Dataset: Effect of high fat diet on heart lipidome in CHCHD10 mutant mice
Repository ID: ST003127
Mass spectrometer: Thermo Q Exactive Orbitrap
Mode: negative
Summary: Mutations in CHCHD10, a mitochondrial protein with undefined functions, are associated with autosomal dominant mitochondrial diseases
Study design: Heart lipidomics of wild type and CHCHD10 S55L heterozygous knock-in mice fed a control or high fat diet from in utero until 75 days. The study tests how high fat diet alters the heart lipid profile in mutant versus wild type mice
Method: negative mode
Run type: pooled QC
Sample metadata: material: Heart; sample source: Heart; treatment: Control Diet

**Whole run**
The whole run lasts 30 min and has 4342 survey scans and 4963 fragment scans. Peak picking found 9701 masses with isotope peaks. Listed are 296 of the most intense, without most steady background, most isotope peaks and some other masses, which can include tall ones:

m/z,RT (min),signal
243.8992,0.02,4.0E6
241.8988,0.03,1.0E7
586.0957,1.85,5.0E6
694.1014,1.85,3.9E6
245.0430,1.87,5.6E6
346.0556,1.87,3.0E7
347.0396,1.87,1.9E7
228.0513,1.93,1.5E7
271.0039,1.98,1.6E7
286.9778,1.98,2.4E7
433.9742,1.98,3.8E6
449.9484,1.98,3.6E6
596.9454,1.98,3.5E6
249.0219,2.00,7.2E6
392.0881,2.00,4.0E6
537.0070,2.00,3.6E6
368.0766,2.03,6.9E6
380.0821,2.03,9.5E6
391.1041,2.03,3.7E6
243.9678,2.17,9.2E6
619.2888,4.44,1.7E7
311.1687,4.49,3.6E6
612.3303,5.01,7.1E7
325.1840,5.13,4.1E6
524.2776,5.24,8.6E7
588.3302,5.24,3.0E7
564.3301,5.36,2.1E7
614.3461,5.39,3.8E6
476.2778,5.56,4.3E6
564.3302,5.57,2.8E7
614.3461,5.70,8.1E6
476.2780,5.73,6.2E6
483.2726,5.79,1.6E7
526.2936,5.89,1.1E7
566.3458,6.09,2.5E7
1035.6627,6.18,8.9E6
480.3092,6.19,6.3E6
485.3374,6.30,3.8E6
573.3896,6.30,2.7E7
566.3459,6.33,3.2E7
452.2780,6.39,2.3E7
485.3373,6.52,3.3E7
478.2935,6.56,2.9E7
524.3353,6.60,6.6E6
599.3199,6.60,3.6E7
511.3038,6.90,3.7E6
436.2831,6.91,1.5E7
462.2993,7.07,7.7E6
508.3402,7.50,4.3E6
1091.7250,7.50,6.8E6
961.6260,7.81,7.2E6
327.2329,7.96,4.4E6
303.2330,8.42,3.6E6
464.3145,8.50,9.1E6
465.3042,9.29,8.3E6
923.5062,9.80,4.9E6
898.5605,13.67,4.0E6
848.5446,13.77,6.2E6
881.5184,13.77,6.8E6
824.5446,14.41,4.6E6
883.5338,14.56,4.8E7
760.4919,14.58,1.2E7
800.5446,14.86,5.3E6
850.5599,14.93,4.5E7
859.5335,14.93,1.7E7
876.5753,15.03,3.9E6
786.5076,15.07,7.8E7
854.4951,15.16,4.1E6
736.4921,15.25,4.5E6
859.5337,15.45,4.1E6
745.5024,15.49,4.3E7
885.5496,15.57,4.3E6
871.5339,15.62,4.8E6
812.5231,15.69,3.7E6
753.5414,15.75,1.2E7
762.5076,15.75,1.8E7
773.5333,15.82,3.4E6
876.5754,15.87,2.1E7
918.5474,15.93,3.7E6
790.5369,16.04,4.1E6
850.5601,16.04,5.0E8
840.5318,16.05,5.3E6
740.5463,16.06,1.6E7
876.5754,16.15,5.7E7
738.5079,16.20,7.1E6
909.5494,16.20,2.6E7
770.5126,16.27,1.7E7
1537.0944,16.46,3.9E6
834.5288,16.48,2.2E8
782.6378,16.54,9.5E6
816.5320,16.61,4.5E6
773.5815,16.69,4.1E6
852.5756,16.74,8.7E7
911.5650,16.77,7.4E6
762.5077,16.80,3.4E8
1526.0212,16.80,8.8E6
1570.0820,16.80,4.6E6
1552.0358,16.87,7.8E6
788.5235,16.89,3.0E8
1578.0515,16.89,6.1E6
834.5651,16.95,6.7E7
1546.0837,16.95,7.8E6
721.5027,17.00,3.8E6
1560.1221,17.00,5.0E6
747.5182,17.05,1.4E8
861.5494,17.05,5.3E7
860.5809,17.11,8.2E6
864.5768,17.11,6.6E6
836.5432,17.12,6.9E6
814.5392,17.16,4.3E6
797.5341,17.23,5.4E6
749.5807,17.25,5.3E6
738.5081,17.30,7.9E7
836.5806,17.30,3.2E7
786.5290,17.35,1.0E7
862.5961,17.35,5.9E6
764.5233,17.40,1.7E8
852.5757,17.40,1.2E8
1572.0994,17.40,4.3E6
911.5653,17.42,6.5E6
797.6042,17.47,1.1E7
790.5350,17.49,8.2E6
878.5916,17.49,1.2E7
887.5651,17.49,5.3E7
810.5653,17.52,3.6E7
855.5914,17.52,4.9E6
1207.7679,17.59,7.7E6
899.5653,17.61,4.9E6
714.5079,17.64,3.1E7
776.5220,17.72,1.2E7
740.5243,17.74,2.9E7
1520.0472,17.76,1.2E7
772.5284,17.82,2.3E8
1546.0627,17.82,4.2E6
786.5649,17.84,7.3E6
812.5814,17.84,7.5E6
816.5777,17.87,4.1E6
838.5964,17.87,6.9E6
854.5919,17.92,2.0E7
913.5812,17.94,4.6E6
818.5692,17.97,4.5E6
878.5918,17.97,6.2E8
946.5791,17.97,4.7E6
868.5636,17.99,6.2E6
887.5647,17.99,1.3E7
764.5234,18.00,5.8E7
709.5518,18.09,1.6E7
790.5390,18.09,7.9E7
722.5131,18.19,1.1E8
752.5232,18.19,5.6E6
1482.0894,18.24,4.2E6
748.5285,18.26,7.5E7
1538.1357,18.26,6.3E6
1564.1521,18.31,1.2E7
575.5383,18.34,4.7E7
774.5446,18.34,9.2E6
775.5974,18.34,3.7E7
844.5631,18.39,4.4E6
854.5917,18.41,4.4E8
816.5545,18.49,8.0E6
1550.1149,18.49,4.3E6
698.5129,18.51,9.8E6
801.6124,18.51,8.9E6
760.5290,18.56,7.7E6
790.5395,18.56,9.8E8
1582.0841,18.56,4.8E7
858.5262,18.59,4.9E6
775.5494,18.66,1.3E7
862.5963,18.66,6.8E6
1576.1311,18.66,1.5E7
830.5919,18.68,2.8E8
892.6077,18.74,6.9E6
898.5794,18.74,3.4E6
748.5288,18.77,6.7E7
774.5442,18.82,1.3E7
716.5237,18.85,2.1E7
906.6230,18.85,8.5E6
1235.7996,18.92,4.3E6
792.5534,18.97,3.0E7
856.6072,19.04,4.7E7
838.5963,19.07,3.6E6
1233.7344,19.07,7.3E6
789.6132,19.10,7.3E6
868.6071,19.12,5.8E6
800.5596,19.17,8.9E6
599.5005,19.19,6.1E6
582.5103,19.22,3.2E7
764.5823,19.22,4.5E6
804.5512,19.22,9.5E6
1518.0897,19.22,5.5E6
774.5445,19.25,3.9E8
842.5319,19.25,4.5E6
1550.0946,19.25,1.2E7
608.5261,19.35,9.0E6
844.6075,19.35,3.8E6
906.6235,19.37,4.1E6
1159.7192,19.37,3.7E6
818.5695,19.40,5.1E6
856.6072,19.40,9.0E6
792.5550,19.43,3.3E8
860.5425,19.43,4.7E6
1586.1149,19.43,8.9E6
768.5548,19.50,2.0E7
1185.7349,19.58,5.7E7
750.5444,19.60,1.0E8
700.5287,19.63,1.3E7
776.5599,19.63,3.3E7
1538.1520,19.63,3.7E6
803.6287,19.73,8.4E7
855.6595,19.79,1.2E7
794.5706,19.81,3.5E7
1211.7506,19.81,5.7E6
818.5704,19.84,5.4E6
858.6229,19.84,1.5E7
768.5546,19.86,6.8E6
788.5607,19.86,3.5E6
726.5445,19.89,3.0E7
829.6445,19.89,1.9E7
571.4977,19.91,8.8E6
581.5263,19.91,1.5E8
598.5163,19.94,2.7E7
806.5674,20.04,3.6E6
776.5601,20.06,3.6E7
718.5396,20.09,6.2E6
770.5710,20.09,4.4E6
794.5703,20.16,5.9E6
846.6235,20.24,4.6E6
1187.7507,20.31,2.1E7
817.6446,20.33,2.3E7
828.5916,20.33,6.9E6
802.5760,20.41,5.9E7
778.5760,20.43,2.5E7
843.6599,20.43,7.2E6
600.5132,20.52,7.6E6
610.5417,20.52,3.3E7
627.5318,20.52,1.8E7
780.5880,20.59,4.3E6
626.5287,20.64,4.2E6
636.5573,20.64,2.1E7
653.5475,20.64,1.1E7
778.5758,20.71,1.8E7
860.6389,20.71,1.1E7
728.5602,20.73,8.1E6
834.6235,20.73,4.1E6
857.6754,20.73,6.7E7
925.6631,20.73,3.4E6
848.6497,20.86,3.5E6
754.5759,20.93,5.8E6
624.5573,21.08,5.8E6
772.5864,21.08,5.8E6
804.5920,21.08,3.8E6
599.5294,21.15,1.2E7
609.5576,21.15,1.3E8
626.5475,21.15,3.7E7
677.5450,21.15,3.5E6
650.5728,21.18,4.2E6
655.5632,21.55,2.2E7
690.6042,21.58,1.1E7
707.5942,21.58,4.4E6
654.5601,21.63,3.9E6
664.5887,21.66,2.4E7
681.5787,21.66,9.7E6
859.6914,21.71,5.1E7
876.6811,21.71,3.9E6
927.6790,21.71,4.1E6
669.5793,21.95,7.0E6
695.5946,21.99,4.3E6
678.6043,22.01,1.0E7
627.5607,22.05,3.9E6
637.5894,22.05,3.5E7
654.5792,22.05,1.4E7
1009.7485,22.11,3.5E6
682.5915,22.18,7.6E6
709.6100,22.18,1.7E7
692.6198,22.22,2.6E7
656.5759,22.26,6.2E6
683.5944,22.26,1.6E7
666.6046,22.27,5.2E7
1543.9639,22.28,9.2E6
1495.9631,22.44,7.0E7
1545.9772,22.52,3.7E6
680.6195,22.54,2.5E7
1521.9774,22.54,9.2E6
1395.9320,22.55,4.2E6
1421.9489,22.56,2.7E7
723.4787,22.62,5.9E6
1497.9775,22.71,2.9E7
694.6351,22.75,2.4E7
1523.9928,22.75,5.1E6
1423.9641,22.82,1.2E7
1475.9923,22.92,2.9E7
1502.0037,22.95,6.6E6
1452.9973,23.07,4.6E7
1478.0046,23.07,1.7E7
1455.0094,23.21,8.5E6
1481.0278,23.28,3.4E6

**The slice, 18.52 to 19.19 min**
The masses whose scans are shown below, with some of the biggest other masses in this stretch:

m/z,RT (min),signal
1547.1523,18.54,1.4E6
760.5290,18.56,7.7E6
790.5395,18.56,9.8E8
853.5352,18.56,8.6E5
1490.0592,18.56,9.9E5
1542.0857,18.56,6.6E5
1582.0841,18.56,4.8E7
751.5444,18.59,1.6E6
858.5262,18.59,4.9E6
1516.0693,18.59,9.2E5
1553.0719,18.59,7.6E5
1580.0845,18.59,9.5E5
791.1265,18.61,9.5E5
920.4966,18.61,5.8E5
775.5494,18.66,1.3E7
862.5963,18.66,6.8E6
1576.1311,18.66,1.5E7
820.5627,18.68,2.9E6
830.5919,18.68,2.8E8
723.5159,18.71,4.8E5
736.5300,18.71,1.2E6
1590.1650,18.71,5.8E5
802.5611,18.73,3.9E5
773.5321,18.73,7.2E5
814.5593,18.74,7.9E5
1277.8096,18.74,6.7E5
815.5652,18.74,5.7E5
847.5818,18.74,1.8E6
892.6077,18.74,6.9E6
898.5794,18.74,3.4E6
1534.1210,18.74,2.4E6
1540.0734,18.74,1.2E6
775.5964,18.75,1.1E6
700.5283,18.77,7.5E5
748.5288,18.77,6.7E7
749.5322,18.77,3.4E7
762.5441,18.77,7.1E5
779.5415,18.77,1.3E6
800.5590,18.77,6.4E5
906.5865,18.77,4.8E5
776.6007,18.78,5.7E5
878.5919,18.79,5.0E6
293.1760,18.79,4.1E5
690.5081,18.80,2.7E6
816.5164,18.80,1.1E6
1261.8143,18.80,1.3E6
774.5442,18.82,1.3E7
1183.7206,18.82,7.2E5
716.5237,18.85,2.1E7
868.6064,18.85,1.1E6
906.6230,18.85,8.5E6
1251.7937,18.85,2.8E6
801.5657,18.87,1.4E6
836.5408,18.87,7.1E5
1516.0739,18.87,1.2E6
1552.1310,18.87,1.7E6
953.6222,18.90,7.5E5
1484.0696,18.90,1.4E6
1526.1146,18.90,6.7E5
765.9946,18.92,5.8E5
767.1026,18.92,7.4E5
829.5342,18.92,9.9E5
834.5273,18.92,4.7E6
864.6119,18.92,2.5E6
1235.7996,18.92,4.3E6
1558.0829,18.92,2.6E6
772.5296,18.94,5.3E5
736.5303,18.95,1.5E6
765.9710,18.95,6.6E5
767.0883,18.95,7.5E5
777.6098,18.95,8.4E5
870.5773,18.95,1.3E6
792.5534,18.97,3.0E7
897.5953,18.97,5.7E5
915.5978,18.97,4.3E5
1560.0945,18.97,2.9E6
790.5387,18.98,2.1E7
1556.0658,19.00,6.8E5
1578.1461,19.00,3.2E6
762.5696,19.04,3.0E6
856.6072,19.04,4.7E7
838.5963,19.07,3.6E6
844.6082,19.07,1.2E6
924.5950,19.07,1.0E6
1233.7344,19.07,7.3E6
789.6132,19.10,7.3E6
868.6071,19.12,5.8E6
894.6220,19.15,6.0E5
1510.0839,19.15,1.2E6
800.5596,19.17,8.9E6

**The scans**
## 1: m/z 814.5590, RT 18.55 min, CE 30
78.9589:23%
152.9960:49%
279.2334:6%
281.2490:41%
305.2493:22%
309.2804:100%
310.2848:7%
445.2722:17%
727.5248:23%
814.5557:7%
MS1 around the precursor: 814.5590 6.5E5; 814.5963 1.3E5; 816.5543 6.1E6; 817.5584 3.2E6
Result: PS 18:1_20:1, C44H82NO10P, [M-H]-; phosphatidylserine by its class-specific fragments.
Peaks:
78.9589 O3P-
152.9960 C3H6O5P-
279.2334 C18H31O2-
281.2490 C18H33O2-
305.2493 C20H33O2-
309.2804 C20H37O2-
445.2722 C23H42O6P-
814.5557 C44H81NO10P- precursor

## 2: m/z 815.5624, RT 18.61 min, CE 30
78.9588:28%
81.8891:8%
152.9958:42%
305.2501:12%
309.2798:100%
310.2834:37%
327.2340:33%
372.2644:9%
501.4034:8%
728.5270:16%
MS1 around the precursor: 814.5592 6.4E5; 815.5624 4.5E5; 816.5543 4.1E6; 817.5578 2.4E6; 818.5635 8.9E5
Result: [M-H]- of PS 38:2, C44H82NO10P. The selected precursor is its M+1 isotope peak.

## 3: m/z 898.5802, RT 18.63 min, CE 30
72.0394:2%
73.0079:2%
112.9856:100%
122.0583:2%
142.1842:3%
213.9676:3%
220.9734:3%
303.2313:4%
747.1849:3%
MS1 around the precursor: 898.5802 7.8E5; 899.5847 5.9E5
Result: The ion is C46H86NNaO12P-. Another ion of the same compound would help confirm this.
Peaks:
112.9856 C2H2NaO4-
303.2313 C18H32NaO2-

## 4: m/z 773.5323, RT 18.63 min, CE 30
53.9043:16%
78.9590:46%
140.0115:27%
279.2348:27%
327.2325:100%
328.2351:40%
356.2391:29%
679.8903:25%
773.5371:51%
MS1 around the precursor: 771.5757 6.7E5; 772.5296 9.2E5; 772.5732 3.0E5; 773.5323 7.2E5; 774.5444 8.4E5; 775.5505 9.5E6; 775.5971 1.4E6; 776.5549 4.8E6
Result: [M-H]- of PE O-40:8, C45H76NO7P. The selected precursor is its M+1 isotope peak.

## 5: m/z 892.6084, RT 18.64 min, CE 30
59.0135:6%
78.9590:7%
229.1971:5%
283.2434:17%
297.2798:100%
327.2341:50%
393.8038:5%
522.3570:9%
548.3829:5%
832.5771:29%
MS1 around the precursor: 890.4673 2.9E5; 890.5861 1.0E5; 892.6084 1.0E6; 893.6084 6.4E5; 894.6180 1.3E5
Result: Ion formula probably C50H87NO10P-.
Peaks:
59.0135 C2H3O2-
78.9590 O3P-
229.1971 C17H25-
283.2434 C21H31-
297.2798 C19H37O2-
522.3570 C26H53NO7P-

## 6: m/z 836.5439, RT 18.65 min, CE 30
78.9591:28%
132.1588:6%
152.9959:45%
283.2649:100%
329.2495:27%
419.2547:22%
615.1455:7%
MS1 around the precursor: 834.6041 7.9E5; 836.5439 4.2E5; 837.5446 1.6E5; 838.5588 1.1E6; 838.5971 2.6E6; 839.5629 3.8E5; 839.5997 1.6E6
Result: The ion is C46H79NO10P-.
Peaks:
78.9591 O3P-
152.9959 C3H6O5P-
283.2649 C18H35O2-
329.2495 C22H33O2-

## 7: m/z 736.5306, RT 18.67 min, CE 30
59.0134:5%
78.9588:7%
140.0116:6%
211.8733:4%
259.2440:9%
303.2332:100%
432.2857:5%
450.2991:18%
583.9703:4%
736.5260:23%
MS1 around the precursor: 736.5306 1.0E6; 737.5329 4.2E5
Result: Ion formula probably C42H75NO7P-.
Peaks:
59.0134 C2H3O2-
78.9588 O3P-
140.0116 C2H7NO4P-
259.2440 C19H31-
303.2332 C20H31O2-
450.2991 C22H45NO6P-
736.5260 C42H75NO7P- precursor

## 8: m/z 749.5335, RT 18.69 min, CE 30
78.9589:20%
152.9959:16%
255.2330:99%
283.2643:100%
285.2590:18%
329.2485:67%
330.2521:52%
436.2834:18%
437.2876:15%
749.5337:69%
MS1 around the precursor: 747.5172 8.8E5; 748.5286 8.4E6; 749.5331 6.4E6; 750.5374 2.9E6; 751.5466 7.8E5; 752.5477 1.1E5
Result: [M-H]- of PG 16:0_18:0, C40H79O10P (rule-based lipid annotation). Branching and the place of the chain on the backbone are not determined.
Peaks:
78.9589 O3P-
152.9959 C3H6O5P-
255.2330 C16H31O2-
283.2643 C18H35O2-
285.2590 C21H33-
329.2485 C22H33O2-
749.5337 C40H78O10P- precursor

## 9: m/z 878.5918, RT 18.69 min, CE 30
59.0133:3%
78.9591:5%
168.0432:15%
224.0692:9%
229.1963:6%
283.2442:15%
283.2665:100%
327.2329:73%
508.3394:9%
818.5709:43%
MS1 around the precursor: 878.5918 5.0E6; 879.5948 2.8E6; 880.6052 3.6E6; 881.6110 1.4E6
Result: The ion is C49H85NO10P-.
Peaks:
78.9591 O3P-
168.0432 C4H11NO4P-
224.0692 C7H15NO5P-
229.1963 C17H25-
327.2329 C22H31O2-
508.3394 C25H51NO7P-
818.5709 C47H81NO8P- (loss of C2H4O2)

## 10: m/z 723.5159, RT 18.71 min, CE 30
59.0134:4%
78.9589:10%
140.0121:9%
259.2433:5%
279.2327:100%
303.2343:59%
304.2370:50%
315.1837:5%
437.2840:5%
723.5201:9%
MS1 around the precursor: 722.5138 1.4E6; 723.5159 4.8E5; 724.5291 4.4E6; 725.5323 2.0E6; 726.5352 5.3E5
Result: The ion is C41H73NO7P-. The selected precursor is its M+1 isotope peak.

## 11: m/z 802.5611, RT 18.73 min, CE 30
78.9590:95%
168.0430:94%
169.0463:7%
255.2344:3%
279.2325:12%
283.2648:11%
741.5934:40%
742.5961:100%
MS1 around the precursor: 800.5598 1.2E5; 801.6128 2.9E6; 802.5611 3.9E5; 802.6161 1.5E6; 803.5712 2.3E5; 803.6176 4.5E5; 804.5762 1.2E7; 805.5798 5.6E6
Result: Ion formula probably C43H81NO10P-. The spectrum may be mixed.
Peaks:
78.9590 O3P-
168.0430 C4H11NO4P-
279.2325 C18H31O2-
283.2648 C18H35O2-

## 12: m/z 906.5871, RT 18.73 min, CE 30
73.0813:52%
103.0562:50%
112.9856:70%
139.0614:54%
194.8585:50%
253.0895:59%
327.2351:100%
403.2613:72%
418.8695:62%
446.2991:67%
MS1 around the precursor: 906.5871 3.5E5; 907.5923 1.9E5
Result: Ion formula probably C50H85NO11P-.

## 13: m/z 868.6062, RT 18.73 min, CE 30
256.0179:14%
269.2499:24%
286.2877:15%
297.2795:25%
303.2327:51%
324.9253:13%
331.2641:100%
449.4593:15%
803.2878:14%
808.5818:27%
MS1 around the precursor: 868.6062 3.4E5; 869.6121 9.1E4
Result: Fragments are those of a phosphatidylcholine. Mass fits PC 39:4, C47H86NO8P, as [M+HCOO]-.
Peaks:
297.2795 C19H37O2-
303.2327 C20H31O2-
331.2641 C22H35O2-

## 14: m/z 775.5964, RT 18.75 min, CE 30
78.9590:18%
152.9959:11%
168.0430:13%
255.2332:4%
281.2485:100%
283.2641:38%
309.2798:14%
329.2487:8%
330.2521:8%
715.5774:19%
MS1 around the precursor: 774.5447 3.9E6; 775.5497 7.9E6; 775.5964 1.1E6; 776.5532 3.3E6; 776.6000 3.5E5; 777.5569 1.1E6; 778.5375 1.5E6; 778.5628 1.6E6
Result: Likely the lipid SM 36:1;O2 (C41H83N2O6P, [M+HCOO]-). The spectrum may be mixed.
Peaks:
78.9590 O3P-
152.9959 C3H6O5P-
168.0430 C4H11NO4P-
255.2332 C16H31O2-
281.2485 C18H33O2-
283.2641 C18H35O2-
309.2798 C20H37O2-
329.2487 C22H33O2-
715.5774 C40H80N2O6P- (loss of C2H4O2)

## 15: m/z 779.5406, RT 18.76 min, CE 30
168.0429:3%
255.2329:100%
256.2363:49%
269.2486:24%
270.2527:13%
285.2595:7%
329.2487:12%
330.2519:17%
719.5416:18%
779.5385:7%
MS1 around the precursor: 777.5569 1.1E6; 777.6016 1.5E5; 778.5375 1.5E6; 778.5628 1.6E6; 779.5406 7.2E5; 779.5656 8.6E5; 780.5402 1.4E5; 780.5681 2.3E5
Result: [M-H]- of C44H78NO8P; a weak lead is PE-NMe(18:0/20:5(5Z,8Z,11Z,14Z,17Z)), CCC=CCC=CCC=CCC=CCC=CCCCC(=O)OC(COC(=O)CCCCCCCCCCCCCCCCC)COP(=O)(O)OCCNC or something close to it. The selected precursor is its M+1 isotope peak. The spectrum may be mixed.

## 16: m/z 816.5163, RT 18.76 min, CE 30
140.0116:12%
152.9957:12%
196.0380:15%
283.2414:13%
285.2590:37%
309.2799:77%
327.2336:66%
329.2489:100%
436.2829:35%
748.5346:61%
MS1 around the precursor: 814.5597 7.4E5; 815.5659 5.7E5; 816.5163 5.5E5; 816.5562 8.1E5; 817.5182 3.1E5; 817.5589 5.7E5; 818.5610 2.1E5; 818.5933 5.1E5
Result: Likely the lipid PE O-38:6 (C43H76NO7P, [M-H+HCOONa]-). Another ion of the same compound would help confirm this. The spectrum may be mixed.
Peaks:
285.2590 C21H33-
309.2799 C20H37O2-
327.2336 C22H31O2-
329.2489 C22H33O2-

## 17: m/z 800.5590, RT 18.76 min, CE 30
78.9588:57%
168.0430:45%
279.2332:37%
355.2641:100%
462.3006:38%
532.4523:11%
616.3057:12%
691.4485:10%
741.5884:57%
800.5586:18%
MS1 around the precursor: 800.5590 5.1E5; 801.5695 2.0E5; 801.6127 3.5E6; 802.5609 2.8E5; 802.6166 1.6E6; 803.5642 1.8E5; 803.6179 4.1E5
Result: Tentatively the lipid PE O-42:8 (C47H80NO7P, [M-H]-).
Peaks:
78.9588 O3P-
168.0430 C4H11NO4P-
279.2332 C18H31O2-
355.2641 C24H35O2-
462.3006 C30H40NO3-
532.4523 C37H58NO-
800.5586 C47H79NO7P- precursor

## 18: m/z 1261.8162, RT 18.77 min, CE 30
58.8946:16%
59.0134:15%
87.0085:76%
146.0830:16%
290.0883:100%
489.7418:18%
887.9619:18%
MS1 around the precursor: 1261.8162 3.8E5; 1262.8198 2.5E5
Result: Ion C65H117N2O21-, likely [M-H]- of C65H118N2O21; structure open.
Structure candidates for C65H118N2O21 [M-H]-, most likely first:
GM3 d18:1/24:1, CCCCCCCCC=CCCCCCCCCCCCCCC(=O)NC(COC1OC(CO)C(OC2OC(CO)C(O)C(OC3(C(=O)O)CC(O)C(NC(C)=O)C(C(O)C(O)CO)O3)C2O)C(O)C1O)C(O)C=CCCCCCCCCCCCCC (0.43)
GM3 d20:1/22:1, CCCCCCCCC=CCCCCCCCCCCCC(=O)NC(COC1OC(CO)C(OC2OC(CO)C(O)C(OC3(C(=O)O)CC(O)C(NC(C)=O)C(C(O)C(O)CO)O3)C2O)C(O)C1O)C(O)C=CCCCCCCCCCCCCCCC (0.07)
GM3 d20:0/22:2, CCCCCC=CCC=CCCCCCCCCCCCC(=O)NC(COC1OC(CO)C(OC2OC(CO)C(O)C(OC3(C(=O)O)CC(O)C(NC(C)=O)C(C(O)C(O)CO)O3)C2O)C(O)C1O)C(O)CCCCCCCCCCCCCCCCC (0.06)
CCCCCCCCCC=CCCCCCCCCCCCCC(=O)NC(COC1OC(CO)C(OC2OC(CO)C(O)C(OC3(C(=O)O)CC(O)C(NC(C)=O)C(C(O)C(O)CO)O3)C2O)C(O)C1O)C(O)C=CCCCCCCCCCCCCC (0.04)
other (0.40)
Peaks:
59.0134 C2H3O2-
87.0085 C3H3O3-
146.0830 C6H12NO3-
290.0883 C11H16NO8-

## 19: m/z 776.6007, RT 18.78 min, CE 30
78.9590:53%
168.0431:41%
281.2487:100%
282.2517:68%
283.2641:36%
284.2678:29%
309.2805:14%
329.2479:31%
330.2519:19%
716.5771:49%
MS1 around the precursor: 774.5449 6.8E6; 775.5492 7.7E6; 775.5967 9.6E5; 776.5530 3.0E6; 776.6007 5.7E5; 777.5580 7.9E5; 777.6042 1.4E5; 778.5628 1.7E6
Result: Likely the lipid SM 36:1;O2 (C41H83N2O6P, [M+HCOO]-). The selected precursor is its M+1 isotope peak. The spectrum may be mixed.

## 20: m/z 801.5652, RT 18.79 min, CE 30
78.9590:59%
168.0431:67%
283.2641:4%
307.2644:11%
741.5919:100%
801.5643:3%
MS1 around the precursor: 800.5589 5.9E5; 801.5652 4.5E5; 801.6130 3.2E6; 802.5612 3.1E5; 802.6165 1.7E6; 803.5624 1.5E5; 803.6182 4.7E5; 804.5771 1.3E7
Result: Ion formula probably C47H79NO7P-. The selected precursor is its M+1 isotope peak. The spectrum may be mixed.

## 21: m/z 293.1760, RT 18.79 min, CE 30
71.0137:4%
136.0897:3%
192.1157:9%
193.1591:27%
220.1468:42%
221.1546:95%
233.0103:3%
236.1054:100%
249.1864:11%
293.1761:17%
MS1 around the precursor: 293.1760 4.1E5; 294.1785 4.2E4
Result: Likely CC(C)(C)C1=CC(O)(CCC(=O)O)C=C(C(C)(C)C)C1=O or a close isomer (C17H26O4, [M-H]-). Likely class: Prenol lipids.
Structure candidates for C17H26O4 [M-H]-, most likely first:
CC(C)(C)C1=CC(O)(CCC(=O)O)C=C(C(C)(C)C)C1=O (0.44)
other (0.56)
Peaks:
71.0137 C3H3O2-
193.1591 C13H21O- (loss of C4H4O3)
220.1468 C14H20O2-•
221.1546 C14H21O2- (loss of C3H4O2)
236.1054 C13H16O4-•
249.1864 C16H25O2- (loss of CO2)
293.1761 C17H25O4- precursor

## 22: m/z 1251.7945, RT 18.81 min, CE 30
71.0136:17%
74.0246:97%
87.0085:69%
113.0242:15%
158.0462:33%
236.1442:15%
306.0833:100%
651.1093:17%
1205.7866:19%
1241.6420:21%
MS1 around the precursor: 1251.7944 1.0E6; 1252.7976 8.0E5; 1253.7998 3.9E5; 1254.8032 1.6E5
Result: Neutral losses: CH2O2 to 1205.7866.

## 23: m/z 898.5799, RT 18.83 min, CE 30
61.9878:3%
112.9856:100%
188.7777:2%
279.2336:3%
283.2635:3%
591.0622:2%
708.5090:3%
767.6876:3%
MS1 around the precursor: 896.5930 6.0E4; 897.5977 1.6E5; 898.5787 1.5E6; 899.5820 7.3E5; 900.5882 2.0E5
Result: Ion formula probably C46H86NNaO12P-. Another ion of the same compound would help confirm this.
Peaks:
112.9856 C2H2NaO4-

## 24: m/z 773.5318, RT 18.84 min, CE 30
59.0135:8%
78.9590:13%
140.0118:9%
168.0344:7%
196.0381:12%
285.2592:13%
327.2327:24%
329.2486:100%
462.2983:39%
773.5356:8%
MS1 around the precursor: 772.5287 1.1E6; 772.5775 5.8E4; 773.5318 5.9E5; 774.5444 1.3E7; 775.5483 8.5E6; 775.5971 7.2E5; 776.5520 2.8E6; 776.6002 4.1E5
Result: Tentatively the lipid PE O-40:8 (C45H76NO7P, [M-H]-). The selected precursor is its M+1 isotope peak.

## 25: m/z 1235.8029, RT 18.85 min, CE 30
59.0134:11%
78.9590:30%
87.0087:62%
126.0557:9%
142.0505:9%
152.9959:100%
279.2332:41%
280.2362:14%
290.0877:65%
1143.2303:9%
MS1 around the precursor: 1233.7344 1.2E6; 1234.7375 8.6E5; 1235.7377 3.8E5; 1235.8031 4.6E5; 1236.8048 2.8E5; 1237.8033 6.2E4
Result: Ion C63H115N2O21-, likely [M-H]- of C63H116N2O21; structure open.
Peaks:
59.0134 C2H3O2-
87.0087 C3H3O3-
126.0557 C6H8NO2-
142.0505 C6H8NO3-
279.2332 C18H31O2-
290.0877 C11H16NO8-

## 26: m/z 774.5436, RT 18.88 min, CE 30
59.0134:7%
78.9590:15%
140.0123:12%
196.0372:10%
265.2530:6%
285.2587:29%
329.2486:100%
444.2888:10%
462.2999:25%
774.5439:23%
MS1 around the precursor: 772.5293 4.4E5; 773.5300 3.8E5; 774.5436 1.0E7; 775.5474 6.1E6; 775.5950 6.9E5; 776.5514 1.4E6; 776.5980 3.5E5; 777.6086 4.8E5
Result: Tentatively the lipid PE O-40:7 (C45H78NO7P, [M-H]-).
Peaks:
59.0134 C2H3O2-
78.9590 O3P-
140.0123 C2H7NO4P-
196.0372 C5H11NO5P-
265.2530 C18H33O-
285.2587 C21H33-
329.2486 C22H33O2-
444.2888 C23H43NO5P-
462.2999 C23H45NO6P-
774.5439 C45H77NO7P- precursor

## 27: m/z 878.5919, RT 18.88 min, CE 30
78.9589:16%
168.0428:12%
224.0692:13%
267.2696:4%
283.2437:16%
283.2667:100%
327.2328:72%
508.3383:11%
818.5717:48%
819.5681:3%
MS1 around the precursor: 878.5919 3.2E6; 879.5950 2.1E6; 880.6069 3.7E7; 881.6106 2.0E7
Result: The ion is C49H85NO10P-. Likely class: Glycerophospholipids.
Peaks:
78.9589 O3P-
168.0428 C4H11NO4P-
224.0692 C7H15NO5P-
283.2437 C21H31-
327.2328 C22H31O2-
818.5717 C47H81NO8P- (loss of C2H4O2)

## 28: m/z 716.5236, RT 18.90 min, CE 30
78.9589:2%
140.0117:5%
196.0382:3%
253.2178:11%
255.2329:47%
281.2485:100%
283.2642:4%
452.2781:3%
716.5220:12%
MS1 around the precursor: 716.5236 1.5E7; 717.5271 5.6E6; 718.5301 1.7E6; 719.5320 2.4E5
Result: The fragments point to phosphatidylethanolamine: PE 16:0_18:1, C39H76NO8P, [M-H]-.
Peaks:
140.0117 C2H7NO4P-
253.2178 C16H29O2-
255.2329 C16H31O2-
281.2485 C18H33O2-
716.5220 C39H75NO8P- precursor

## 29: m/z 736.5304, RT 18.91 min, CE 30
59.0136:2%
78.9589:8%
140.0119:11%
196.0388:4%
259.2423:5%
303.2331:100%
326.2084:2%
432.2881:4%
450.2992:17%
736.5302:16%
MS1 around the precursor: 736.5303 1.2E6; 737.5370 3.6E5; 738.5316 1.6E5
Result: Ion formula probably C42H75NO7P-.
Peaks:
78.9589 O3P-
140.0119 C2H7NO4P-
196.0388 C5H11NO5P-
259.2423 C19H31-
303.2331 C20H31O2-
450.2992 C22H45NO6P-
736.5302 C42H75NO7P- precursor

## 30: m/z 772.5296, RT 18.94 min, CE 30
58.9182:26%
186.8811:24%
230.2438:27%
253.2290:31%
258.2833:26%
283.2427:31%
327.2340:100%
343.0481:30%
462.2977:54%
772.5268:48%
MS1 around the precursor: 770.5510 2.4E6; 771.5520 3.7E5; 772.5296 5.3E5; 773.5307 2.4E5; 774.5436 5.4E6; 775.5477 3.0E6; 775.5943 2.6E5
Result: Ion C45H75NO7P-, likely [M-H]- of C45H76NO7P; structure open.

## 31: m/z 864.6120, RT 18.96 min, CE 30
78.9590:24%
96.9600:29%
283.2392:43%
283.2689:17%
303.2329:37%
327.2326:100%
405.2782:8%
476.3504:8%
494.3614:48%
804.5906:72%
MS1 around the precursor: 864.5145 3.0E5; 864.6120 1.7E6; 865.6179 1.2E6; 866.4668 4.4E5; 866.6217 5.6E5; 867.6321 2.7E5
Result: Tentatively the lipid PC O-40:6 (C48H86NO7P, [M+HCOO]-).
Peaks:
78.9590 O3P-
303.2329 C20H31O2-
327.2326 C22H31O2-
405.2782 C21H42O5P-
476.3504 C25H51NO5P-
494.3614 C25H53NO6P-
804.5906 C47H83NO7P- (loss of C2H4O2)

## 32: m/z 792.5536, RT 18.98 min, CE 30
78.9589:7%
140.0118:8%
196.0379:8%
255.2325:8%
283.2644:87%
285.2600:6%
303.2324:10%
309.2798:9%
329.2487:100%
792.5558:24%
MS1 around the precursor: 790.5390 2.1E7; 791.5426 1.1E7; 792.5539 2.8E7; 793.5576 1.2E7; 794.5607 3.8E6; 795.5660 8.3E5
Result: The fragments point to phosphatidylethanolamine: PE 18:0_22:5, C45H80NO8P, [M-H]-.
Peaks:
78.9589 O3P-
140.0118 C2H7NO4P-
196.0379 C5H11NO5P-
255.2325 C16H31O2-
283.2644 C18H35O2-
303.2324 C20H31O2-
309.2798 C20H37O2-
329.2487 C22H33O2-
792.5558 C45H79NO8P- precursor

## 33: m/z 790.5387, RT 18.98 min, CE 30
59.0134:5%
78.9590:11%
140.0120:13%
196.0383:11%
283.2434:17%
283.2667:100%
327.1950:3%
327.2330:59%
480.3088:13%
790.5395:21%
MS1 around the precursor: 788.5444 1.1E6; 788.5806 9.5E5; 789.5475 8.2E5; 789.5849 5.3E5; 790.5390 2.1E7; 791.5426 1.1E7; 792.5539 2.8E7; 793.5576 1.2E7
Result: The ion is C45H77NO8P-.
Peaks:
59.0134 C2H3O2-
78.9590 O3P-
140.0120 C2H7NO4P-
196.0383 C5H11NO5P-
283.2434 C21H31-
327.2330 C22H31O2-
480.3088 C23H47NO7P-
790.5395 C45H77NO8P- precursor

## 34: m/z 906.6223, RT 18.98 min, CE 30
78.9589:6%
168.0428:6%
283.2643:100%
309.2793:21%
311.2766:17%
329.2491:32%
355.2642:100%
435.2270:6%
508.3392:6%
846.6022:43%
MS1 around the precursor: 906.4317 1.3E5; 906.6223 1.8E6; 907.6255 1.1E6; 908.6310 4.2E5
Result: phosphatidylcholine; PC 18:0_24:6; C50H88NO8P; [M+HCOO]-. Double-bond positions are not determined.
Peaks:
78.9589 O3P-
168.0428 C4H11NO4P-
283.2643 C18H35O2-
309.2793 C20H37O2-
329.2491 C22H33O2-
355.2642 C24H35O2-
508.3392 C25H51NO7P-
846.6022 C49H85NO8P- (loss of C2H4O2)

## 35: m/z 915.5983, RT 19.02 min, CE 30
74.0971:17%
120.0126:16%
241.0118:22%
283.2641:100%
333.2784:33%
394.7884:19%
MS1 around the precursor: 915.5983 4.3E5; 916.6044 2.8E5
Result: PI 18:0_22:3, C49H89O13P, [M-H]-; phosphatidylinositol by its class-specific fragments.
Peaks:
241.0118 C6H10O8P-
283.2641 C18H35O2-

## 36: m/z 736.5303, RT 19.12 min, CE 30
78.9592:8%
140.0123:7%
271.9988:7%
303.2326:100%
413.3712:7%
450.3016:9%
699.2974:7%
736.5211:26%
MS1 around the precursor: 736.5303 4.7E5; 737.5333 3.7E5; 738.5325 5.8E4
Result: Ion formula probably C42H75NO7P-.
Peaks:
78.9592 O3P-
140.0123 C2H7NO4P-
303.2326 C20H31O2-
736.5211 C42H75NO7P- precursor

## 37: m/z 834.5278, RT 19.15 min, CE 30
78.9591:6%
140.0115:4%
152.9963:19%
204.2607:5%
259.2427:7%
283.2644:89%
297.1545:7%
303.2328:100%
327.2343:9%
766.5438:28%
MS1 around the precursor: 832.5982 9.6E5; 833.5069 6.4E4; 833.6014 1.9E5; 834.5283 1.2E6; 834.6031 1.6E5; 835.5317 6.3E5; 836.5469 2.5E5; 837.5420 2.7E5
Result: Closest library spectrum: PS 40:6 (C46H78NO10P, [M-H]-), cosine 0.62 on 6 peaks; too weak to name it.

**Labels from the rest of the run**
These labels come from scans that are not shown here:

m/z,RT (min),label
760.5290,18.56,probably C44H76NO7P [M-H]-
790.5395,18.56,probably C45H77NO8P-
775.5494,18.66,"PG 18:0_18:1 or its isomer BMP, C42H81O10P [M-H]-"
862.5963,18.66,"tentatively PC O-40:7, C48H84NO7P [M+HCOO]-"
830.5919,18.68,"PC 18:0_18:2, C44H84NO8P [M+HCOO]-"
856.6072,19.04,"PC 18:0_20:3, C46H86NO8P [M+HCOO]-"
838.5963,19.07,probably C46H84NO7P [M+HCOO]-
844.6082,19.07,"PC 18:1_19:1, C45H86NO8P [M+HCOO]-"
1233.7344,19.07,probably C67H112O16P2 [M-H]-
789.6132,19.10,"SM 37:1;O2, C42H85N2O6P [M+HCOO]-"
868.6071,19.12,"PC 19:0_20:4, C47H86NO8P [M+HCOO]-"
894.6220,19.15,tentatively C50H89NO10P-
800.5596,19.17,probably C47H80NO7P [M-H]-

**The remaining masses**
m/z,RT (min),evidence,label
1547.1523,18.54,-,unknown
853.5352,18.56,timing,probably [M+NO3]- of the molecule that gives 790.5395 (C45H78NO8P)
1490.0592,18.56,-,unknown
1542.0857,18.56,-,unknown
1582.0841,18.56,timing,probably [2M-H]- of the molecule that gives 790.5395 (C45H78NO8P)
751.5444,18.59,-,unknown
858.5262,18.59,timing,probably [M-H+HCOONa]- of the molecule that gives 790.5395 (C45H78NO8P)
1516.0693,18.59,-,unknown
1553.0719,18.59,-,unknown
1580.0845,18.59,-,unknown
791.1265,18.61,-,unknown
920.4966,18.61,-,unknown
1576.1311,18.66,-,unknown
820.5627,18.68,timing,probably [M+Cl]- of the molecule that gives 830.5919 (PC 18:0_18:2)
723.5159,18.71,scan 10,perhaps an isotope peak of C41H73NO7P-
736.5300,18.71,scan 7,tentatively C42H75NO7P-
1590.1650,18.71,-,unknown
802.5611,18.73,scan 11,tentatively C43H81NO10P- (the spectrum may be mixed)
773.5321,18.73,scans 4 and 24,perhaps an isotope peak of C45H75NO7P-
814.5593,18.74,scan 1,"PS 18:1_20:1, C44H82NO10P [M-H]-"
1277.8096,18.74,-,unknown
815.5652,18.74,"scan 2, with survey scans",probably an isotope peak of 814.5593
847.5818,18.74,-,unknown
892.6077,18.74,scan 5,tentatively C50H87NO10P-
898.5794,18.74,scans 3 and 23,probably C46H86NNaO12P-
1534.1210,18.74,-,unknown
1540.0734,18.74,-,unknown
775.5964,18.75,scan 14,"likely SM 36:1;O2, C41H83N2O6P [M+HCOO]- (the spectrum may be mixed)"
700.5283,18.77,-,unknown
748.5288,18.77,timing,probably [M-H]- of the molecule that gives 816.5164 (likely PE O-38:6)
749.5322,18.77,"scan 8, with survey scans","probably an isotope peak of 748.5288, and not the ion that its scan alone suggests"
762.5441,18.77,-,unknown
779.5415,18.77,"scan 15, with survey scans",probably an isotope peak of 778.5370
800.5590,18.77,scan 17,"tentatively PE O-42:8, C47H80NO7P [M-H]-"
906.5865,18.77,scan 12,tentatively C50H85NO11P-
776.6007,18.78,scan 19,perhaps an isotope peak of C42H84N2O8P-
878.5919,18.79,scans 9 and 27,C49H85NO10P-
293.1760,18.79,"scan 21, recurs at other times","likely CC(C)(C)C1=CC(O)(CCC(=O)O)C=C(C(C)(C)C)C1=O or an isomer, C17H26O4 [M-H]-, usually a lab contaminant (perhaps background, or a peak's tail)"
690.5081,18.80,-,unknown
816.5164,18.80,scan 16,"likely PE O-38:6, C43H76NO7P [M-H+HCOONa]- (the spectrum may be mixed)"
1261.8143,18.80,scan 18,probably C65H118N2O21 [M-H]-
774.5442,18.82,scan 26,"tentatively PE O-40:7, C45H78NO7P [M-H]-"
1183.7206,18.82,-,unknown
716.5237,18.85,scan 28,"PE 16:0_18:1, C39H76NO8P [M-H]-"
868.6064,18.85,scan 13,"PC 39:4, C47H86NO8P [M+HCOO]-"
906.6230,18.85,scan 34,"PC 18:0_24:6, C50H88NO8P [M+HCOO]-"
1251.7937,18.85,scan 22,unknown
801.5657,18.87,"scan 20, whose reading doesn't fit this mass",unknown
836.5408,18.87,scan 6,C46H79NO10P-
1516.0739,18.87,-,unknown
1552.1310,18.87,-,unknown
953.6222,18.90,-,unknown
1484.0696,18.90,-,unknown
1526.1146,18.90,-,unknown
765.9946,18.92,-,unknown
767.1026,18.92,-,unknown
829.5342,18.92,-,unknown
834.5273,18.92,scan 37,unknown
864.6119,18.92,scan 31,"tentatively PC O-40:6, C48H86NO7P [M+HCOO]-"
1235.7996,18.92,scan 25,probably C63H116N2O21 [M-H]-
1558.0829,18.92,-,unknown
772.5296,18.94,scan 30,probably C45H76NO7P [M-H]-
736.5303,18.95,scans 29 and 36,tentatively C42H75NO7P-
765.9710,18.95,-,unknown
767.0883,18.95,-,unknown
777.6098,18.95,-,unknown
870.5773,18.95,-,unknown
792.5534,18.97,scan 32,"PE 18:0_22:5, C45H80NO8P [M-H]-"
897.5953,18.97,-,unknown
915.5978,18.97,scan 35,"PI 18:0_22:3, C49H89O13P [M-H]-"
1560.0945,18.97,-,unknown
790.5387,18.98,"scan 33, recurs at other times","C45H77NO8P- (perhaps background, or a peak's tail)"
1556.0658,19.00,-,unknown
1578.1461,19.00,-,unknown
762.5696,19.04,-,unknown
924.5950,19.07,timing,probably [M+HCOO+HCOONa]- of the molecule that gives 856.6072 (PC 18:0_20:3)
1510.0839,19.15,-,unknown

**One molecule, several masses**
- At 18.56 min, 4 masses probably come from one molecule, C45H78NO8P: 790.5395 [M-H]-, 853.5352 [M+NO3]-, 858.5262 [M-H+HCOONa]- and 1582.0841 [2M-H]-.
- At 18.68 min, 2 masses probably come from one molecule, PC 18:0_18:2 (C44H84NO8P): 830.5919 [M+HCOO]- and 820.5627 [M+Cl]-.
- At 18.80 min, 2 masses probably come from one molecule, likely PE O-38:6 (C43H76NO7P): 816.5164 [M-H+HCOONa]- and 748.5288 [M-H]-.
- At 19.04 min, 2 masses probably come from one molecule, PC 18:0_20:3 (C46H86NO8P): 856.6072 [M+HCOO]- and 924.5950 [M+HCOO+HCOONa]-.